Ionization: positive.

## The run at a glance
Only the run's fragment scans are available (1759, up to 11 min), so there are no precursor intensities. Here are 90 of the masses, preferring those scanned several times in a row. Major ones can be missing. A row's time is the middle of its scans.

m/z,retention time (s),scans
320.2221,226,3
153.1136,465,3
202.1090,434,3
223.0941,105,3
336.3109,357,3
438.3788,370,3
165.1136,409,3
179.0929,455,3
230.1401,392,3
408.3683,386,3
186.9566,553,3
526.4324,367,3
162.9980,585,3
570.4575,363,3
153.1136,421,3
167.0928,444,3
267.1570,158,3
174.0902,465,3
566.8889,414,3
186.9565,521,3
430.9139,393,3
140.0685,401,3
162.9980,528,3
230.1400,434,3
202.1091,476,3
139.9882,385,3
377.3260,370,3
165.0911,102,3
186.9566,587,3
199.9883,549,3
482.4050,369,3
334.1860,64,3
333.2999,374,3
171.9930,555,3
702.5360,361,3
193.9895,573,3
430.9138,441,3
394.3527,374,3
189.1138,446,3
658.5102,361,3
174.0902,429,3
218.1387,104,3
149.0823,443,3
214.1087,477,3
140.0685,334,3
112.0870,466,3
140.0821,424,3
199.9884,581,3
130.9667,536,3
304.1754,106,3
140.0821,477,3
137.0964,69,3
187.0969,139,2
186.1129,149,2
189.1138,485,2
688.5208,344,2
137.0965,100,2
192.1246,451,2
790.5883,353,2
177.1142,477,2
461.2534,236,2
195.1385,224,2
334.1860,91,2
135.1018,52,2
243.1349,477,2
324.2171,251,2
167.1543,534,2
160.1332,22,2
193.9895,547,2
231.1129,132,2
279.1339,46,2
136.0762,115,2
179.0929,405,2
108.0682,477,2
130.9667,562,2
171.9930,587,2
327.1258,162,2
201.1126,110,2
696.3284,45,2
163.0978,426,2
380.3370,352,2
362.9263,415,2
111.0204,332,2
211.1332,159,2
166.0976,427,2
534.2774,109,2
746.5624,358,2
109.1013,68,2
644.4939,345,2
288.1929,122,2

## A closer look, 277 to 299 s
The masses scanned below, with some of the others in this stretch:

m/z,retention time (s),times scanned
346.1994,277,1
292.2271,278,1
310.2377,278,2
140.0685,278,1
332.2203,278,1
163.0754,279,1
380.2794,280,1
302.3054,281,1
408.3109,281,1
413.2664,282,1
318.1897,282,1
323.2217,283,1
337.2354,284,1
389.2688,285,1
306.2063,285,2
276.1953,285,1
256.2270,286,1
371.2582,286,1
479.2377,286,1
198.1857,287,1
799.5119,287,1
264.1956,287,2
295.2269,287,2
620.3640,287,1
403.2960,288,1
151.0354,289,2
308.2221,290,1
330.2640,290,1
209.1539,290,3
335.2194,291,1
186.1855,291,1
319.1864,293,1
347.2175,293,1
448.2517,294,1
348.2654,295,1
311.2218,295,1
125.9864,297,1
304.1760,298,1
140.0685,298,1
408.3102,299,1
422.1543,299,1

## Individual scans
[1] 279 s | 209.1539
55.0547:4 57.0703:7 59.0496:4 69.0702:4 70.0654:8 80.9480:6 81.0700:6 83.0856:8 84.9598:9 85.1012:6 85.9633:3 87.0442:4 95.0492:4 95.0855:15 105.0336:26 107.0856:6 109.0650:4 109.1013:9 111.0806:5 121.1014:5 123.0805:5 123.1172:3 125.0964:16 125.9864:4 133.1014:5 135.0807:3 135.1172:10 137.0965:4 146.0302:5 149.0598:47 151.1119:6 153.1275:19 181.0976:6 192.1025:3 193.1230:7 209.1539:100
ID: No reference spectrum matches. Formula: undetermined. Small ions: 153.1275 C10H17O+, 151.1119 C10H15O+, 137.0965 C9H13O+, 135.1172 C10H15+, 135.0807 C9H11O+, 133.1014 C10H13+, 125.0964 C8H13O+, 123.1172 C9H15+, 123.0805 C8H11O+, 121.1014 C9H13+, 111.0806 C7H11O+, 109.1013 C8H13+, 109.0650 C7H9O+, 107.0856 C8H11+, 95.0855 C7H11+, 95.0492 C6H7O+, 87.0442 C4H7O2+, 85.1012 C6H13+, 83.0856 C6H11+, 81.0700 C6H9+, 69.0702 C5H9+, 59.0496 C3H7O+, 57.0703 C4H9+, 55.0547 C4H7+.

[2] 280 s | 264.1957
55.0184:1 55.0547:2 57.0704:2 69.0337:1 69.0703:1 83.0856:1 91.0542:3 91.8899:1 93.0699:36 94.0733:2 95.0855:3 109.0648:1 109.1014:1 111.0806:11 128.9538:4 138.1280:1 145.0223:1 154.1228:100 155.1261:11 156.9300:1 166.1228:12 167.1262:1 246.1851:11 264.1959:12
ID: Composition C16H26NO2+; not identified further.
Assigned peaks:
  93.0699 = C7H9+
  111.0806 = C7H11O+
  154.1228 = C9H16NO+
  166.1228 = C10H16NO+ loss of C6H10O
  246.1851 = C16H24NO+ loss of H2O
  264.1959 = C16H26NO2+ (precursor)

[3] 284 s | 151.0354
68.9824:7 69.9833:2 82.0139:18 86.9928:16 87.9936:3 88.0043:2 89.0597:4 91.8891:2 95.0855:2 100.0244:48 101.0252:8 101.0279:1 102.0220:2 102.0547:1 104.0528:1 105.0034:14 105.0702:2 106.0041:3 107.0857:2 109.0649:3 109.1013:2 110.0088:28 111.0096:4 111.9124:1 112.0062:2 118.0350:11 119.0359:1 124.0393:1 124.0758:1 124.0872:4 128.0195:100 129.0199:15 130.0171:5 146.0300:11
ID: Probably not a sample metabolite as such: magnesium adduct ion, MgC5H7N2O2+.

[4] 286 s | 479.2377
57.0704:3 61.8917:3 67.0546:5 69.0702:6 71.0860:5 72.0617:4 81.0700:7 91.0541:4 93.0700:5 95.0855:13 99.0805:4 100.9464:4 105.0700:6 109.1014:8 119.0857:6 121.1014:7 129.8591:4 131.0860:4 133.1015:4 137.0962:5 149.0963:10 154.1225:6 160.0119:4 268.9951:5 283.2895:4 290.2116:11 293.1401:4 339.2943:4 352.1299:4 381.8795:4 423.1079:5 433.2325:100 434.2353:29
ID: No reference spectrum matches. Formula: undetermined. Losses from the precursor: CH2O2 to 433.2325. Small ions: 154.1225 C9H16NO+, 149.0963 C10H13O+, 121.1014 C9H13+, 119.0857 C9H11+, 109.1014 C8H13+, 105.0700 C8H9+, 95.0855 C7H11+, 93.0700 C7H9+, 81.0700 C6H9+, 71.0860 C5H11+, 69.0702 C5H9+, 67.0546 C5H7+.

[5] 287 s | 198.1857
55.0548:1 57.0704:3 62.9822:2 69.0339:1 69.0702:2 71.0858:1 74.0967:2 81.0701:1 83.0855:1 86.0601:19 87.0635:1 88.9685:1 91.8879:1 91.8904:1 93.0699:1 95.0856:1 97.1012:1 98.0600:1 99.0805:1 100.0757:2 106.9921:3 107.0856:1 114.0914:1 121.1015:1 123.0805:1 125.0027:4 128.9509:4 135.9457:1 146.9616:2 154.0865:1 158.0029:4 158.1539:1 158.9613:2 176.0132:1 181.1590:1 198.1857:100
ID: Ion C12H24NO+, likely [M+H]+ of C12H23NO; structure open. This scan alone may not settle the call.
Assigned peaks:
  57.0704 = C4H9+
  69.0702 = C5H9+
  71.0858 = C5H11+
  74.0967 = C4H12N+
  83.0855 = C6H11+
  86.0601 = C4H8NO+
  95.0856 = C7H11+
  100.0757 = C5H10NO+ loss of C7H14
  158.1539 = C9H20NO+ loss of C3H4
  181.1590 = C12H21O+ loss of NH3
  198.1857 = C12H24NO+ (precursor)

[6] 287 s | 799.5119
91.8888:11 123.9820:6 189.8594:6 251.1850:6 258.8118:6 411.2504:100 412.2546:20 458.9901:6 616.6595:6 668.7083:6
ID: Composition C48H72NaO8+; not identified further. This scan alone may not settle the call.
Assigned peaks:
  251.1850 = C12H27O5+
  411.2504 = C24H36NaO4+

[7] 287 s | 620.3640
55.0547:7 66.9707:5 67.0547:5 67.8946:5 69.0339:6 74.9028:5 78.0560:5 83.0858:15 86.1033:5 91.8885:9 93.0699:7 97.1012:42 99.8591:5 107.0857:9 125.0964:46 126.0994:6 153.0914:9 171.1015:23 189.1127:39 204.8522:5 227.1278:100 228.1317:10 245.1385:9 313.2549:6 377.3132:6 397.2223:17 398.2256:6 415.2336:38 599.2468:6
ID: Ion formula probably C30H54NO12+.
Assigned peaks:
  55.0547 = C4H7+
  67.0547 = C5H7+
  69.0339 = C4H5O+
  83.0858 = C6H11+
  93.0699 = C7H9+
  97.1012 = C7H13+
  107.0857 = C8H11+
  125.0964 = C8H13O+
  153.0914 = C9H13O2+
  171.1015 = C9H15O3+
  189.1127 = C9H17O4+
  227.1278 = C12H19O4+
  245.1385 = C12H21O5+
  397.2223 = C21H33O7+
  415.2336 = C21H35O8+

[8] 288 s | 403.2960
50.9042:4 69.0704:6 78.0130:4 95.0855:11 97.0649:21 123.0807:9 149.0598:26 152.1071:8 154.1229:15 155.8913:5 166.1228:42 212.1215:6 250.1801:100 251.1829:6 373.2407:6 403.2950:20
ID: Ion formula probably C24H39N2O3+.
Assigned peaks:
  69.0704 = C5H9+
  95.0855 = C7H11+
  97.0649 = C6H9O+
  123.0807 = C8H11O+
  149.0598 = C9H9O2+
  152.1071 = C9H14NO+
  154.1229 = C9H16NO+
  166.1228 = C10H16NO+
  250.1801 = C15H24NO2+
  403.2950 = C24H39N2O3+ (precursor)

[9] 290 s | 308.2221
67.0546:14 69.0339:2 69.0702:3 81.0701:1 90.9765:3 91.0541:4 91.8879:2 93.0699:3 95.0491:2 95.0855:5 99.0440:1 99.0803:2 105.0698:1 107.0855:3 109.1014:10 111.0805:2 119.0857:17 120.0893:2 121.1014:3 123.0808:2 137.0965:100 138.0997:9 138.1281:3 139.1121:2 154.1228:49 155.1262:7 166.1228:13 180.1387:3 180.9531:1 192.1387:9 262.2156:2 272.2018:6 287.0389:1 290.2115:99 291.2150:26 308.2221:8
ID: Tentatively O=C(O)CC1(CN2CC3(CCCCC3)CC2=O)CCCCC1 or a related isomer (C18H29NO3, [M+H]+).
Assigned peaks:
  67.0546 = C5H7+
  95.0855 = C7H11+
  109.1014 = C8H13+
  119.0857 = C9H11+
  137.0965 = C9H13O+
  154.1228 = C9H16NO+
  166.1228 = C10H16NO+
  192.1387 = C12H18NO+
  272.2018 = C18H26NO+ loss of 2 H2O
  290.2115 = C18H28NO2+ loss of H2O
  308.2221 = C18H30NO3+ (precursor)
Candidates for C18H29NO3 [M+H]+, with the chance of each:
  O=C(O)CC1(CN2CC3(CCCCC3)CC2=O)CCCCC1 37%
  not listed 63%

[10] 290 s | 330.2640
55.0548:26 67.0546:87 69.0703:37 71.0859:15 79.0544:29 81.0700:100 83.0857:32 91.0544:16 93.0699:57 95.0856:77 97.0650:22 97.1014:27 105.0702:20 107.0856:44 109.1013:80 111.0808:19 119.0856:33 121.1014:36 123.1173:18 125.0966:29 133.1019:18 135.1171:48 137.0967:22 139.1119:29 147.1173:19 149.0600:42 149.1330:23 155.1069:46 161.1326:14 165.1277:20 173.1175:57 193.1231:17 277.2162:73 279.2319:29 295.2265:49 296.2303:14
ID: Level 3: related to the [M+NH4]+ ion of Protolichesterinic acid, C=C1C(=O)OC(CCCCCCCCCCCCC)C1C(=O)O, with -C (-12.0000 Da). So [M+NH4]+ of C18H32O4. The scaffold is a hypothesis.
Assigned peaks:
  55.0548 = C4H7+
  67.0546 = C5H7+
  69.0703 = C5H9+
  71.0859 = C5H11+
  79.0544 = C6H7+
  81.0700 = C6H9+
  83.0857 = C6H11+
  91.0544 = C7H7+
  93.0699 = C7H9+
  95.0856 = C7H11+
  97.0650 = C6H9O+
  97.1014 = C7H13+
  105.0702 = C8H9+
  107.0856 = C8H11+
  109.1013 = C8H13+
  111.0808 = C7H11O+
  119.0856 = C9H11+
  121.1014 = C9H13+
  123.1173 = C9H15+
  133.1019 = C10H13+
  135.1171 = C10H15+
  137.0967 = C9H13O+
  147.1173 = C11H15+
  149.0600 = C9H9O2+
  149.1330 = C11H17+
  161.1326 = C12H17+
  277.2162 = C18H29O2+ loss of 2 H2O + NH3
  295.2265 = C18H31O3+ loss of H2O + NH3

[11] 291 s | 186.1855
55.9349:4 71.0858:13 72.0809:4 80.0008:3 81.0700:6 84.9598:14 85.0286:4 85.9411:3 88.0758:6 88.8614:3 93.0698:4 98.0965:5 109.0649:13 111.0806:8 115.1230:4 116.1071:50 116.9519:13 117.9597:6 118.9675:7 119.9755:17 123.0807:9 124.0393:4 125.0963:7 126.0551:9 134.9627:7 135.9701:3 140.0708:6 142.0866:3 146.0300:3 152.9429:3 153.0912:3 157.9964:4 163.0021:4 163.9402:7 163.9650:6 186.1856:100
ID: Ion C11H24NO+, likely [M+H]+ of C11H23NO; structure open.

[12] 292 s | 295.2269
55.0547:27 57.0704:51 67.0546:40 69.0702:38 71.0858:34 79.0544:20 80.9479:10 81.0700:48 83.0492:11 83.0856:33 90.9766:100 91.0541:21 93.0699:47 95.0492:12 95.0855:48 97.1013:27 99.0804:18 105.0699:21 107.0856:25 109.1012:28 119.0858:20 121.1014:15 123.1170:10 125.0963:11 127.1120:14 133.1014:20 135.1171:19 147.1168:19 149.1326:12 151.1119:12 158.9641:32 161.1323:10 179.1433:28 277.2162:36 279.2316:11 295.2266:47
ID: Appears at about the same time as scan 10, and the two masses fit one molecule, C18H32O4, as [M+NH4]+ there and [M+H-H2O]+ here. The ion is then C18H31O3+.
Assigned peaks:
  55.0547 = C4H7+
  57.0704 = C4H9+
  67.0546 = C5H7+
  69.0702 = C5H9+
  71.0858 = C5H11+
  79.0544 = C6H7+
  81.0700 = C6H9+
  83.0492 = C5H7O+
  83.0856 = C6H11+
  91.0541 = C7H7+
  93.0699 = C7H9+
  95.0492 = C6H7O+
  95.0855 = C7H11+
  97.1013 = C7H13+
  99.0804 = C6H11O+
  105.0699 = C8H9+
  107.0856 = C8H11+
  109.1012 = C8H13+
  119.0858 = C9H11+
  121.1014 = C9H13+
  123.1170 = C9H15+
  125.0963 = C8H13O+
  127.1120 = C8H15O+
  133.1014 = C10H13+
  135.1171 = C10H15+
  147.1168 = C11H15+
  149.1326 = C11H17+
  151.1119 = C10H15O+
  161.1323 = C12H17+
  179.1433 = C12H19O+
  277.2162 = C18H29O2+ loss of H2O
  295.2266 = C18H31O3+ (precursor)

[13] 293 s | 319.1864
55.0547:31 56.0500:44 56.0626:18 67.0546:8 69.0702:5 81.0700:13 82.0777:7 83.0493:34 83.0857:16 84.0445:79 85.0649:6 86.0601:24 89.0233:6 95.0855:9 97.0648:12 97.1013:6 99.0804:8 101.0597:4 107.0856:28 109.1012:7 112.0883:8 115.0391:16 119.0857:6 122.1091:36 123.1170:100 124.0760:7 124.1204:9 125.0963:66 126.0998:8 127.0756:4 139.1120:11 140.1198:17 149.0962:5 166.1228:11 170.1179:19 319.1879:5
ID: Ion C14H27N2O6+, likely [M+NH4]+ of C14H23NO6; structure open. This ion alone may not settle the call.
Assigned peaks:
  55.0547 = C4H7+
  56.0500 = C3H6N+
  67.0546 = C5H7+
  69.0702 = C5H9+
  81.0700 = C6H9+
  83.0493 = C5H7O+
  83.0857 = C6H11+
  84.0445 = C4H6NO+
  85.0649 = C5H9O+
  86.0601 = C4H8NO+
  89.0233 = C3H5O3+
  95.0855 = C7H11+
  97.0648 = C6H9O+
  97.1013 = C7H13+
  99.0804 = C6H11O+
  101.0597 = C5H9O2+
  107.0856 = C8H11+
  109.1012 = C8H13+
  115.0391 = C5H7O3+
  119.0857 = C9H11+
  123.1170 = C9H15+
  124.0760 = C7H10NO+
  125.0963 = C8H13O+
  127.0756 = C7H11O2+
  139.1120 = C9H15O+
  149.0962 = C10H13O+
  166.1228 = C10H16NO+
  170.1179 = C9H16NO2+
  319.1879 = C14H27N2O6+ (precursor)

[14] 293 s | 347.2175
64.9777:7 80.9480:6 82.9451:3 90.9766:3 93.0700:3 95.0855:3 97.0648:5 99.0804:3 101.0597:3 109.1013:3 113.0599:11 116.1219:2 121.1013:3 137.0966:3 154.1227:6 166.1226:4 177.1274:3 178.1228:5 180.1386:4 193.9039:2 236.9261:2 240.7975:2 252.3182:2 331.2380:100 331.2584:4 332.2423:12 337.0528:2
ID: Ion formula probably C16H31N2O6+. Some main peaks are unassigned, so the spectrum may be mixed.

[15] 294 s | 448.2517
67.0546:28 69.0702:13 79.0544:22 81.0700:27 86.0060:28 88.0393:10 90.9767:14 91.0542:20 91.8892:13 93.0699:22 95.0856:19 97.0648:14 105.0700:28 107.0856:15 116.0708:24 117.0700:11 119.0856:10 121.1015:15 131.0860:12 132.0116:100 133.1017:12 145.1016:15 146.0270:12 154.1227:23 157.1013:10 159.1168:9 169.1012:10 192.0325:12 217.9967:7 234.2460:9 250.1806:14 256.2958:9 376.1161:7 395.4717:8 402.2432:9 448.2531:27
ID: Ion C25H38NO4S+; neutral C25H37NO4S, RDBE 8; structure open.
Assigned peaks:
  67.0546 = C5H7+
  69.0702 = C5H9+
  79.0544 = C6H7+
  81.0700 = C6H9+
  86.0060 = C3H4NS+
  88.0393 = C3H6NO2+
  91.0542 = C7H7+
  93.0699 = C7H9+
  95.0856 = C7H11+
  97.0648 = C6H9O+
  105.0700 = C8H9+
  107.0856 = C8H11+
  116.0708 = C5H10NO2+
  117.0700 = C9H9+
  119.0856 = C9H11+
  121.1015 = C9H13+
  131.0860 = C10H11+
  132.0116 = C4H6NO2S+
  133.1017 = C10H13+
  145.1016 = C11H13+
  146.0270 = C5H8NO2S+
  154.1227 = C9H16NO+
  157.1013 = C12H13+
  159.1168 = C12H15+
  169.1012 = C13H13+
  192.0325 = C6H10NO4S+
  250.1806 = C15H24NO2+
  448.2531 = C25H38NO4S+ (precursor)

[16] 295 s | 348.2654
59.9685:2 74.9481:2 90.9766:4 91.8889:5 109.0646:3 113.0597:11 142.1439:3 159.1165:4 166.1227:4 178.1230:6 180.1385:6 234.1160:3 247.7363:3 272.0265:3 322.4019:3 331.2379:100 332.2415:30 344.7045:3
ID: Composition C20H34N3O2+; not identified further.
Assigned peaks:
  113.0597 = C6H9O2+
  178.1230 = C11H16NO+
  180.1385 = C11H18NO+
  331.2379 = C20H31N2O2+ loss of NH3

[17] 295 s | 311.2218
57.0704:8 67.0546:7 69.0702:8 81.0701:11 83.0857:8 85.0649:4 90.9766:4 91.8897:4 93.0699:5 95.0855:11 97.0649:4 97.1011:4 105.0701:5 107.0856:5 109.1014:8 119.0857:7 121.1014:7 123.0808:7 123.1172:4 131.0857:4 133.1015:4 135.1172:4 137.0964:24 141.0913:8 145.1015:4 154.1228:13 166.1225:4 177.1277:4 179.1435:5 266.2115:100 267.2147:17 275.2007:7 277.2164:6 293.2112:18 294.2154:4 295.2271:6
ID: Ion formula probably C18H31O4+. Some main peaks are unassigned, so the spectrum may be mixed.

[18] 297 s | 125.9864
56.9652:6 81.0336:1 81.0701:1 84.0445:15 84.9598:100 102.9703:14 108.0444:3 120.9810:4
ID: Probably not a sample metabolite as such: calcium adduct ion, CaC3H4NO2+.

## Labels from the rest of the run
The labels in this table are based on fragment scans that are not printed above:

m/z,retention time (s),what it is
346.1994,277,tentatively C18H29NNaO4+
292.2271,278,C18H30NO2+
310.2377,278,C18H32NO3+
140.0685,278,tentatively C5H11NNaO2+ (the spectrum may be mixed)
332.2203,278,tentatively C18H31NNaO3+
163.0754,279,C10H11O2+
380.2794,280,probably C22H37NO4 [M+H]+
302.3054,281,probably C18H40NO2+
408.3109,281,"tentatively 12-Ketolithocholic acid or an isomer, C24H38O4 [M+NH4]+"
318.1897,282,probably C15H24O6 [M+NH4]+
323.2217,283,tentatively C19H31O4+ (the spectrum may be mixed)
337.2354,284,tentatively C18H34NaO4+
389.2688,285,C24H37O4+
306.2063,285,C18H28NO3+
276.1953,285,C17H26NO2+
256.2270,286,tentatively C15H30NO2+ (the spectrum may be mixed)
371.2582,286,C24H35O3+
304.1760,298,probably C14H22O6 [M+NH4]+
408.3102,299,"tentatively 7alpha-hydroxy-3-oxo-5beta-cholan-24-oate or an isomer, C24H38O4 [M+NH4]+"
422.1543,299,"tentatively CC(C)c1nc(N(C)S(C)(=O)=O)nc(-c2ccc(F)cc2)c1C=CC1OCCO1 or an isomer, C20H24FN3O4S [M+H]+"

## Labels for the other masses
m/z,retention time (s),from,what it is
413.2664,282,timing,probably [M+Na]+ of the molecule that gives 408.3109 (tentatively 12-Ketolithocholic acid or an isomer)
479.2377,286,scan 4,unassigned
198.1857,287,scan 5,probably C12H23NO [M+H]+
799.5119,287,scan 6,probably C48H72NaO8+
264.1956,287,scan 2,C16H26NO2+
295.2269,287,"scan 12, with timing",probably [M+H-H2O]+ of the molecule that gives 330.2640 (C18H32O4)
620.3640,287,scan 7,tentatively C30H54NO12+
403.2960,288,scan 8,tentatively C24H39N2O3+
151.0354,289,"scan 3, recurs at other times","probably a magnesium adduct ion (perhaps background, or a peak's tail)"
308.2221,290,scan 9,"tentatively O=C(O)CC1(CN2CC3(CCCCC3)CC2=O)CCCCC1 or an isomer, C18H29NO3 [M+H]+"
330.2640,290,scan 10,probably C18H32O4 [M+NH4]+
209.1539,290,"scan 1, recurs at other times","unassigned (perhaps background, or a peak's tail)"
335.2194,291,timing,probably [M+Na]+ of the molecule that gives 330.2640 (C18H32O4)
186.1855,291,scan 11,probably C11H23NO [M+H]+
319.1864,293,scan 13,probably C14H23NO6 [M+NH4]+
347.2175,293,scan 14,tentatively C16H31N2O6+ (the spectrum may be mixed)
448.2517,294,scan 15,C25H38NO4S+
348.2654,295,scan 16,C20H34N3O2+
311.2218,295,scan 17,tentatively C18H31O4+ (the spectrum may be mixed)
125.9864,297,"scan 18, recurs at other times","probably a calcium adduct ion (perhaps background, or a peak's tail)"
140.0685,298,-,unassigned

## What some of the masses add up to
- At 281 s, 2 masses probably come from one molecule, tentatively 12-Ketolithocholic acid or an isomer (C24H38O4): 408.3109 [M+NH4]+ and 413.2664 [M+Na]+.
- At 290 s, 3 masses probably come from one molecule, C18H32O4: 330.2640 [M+NH4]+, 335.2194 [M+Na]+ and 295.2269 [M+H-H2O]+.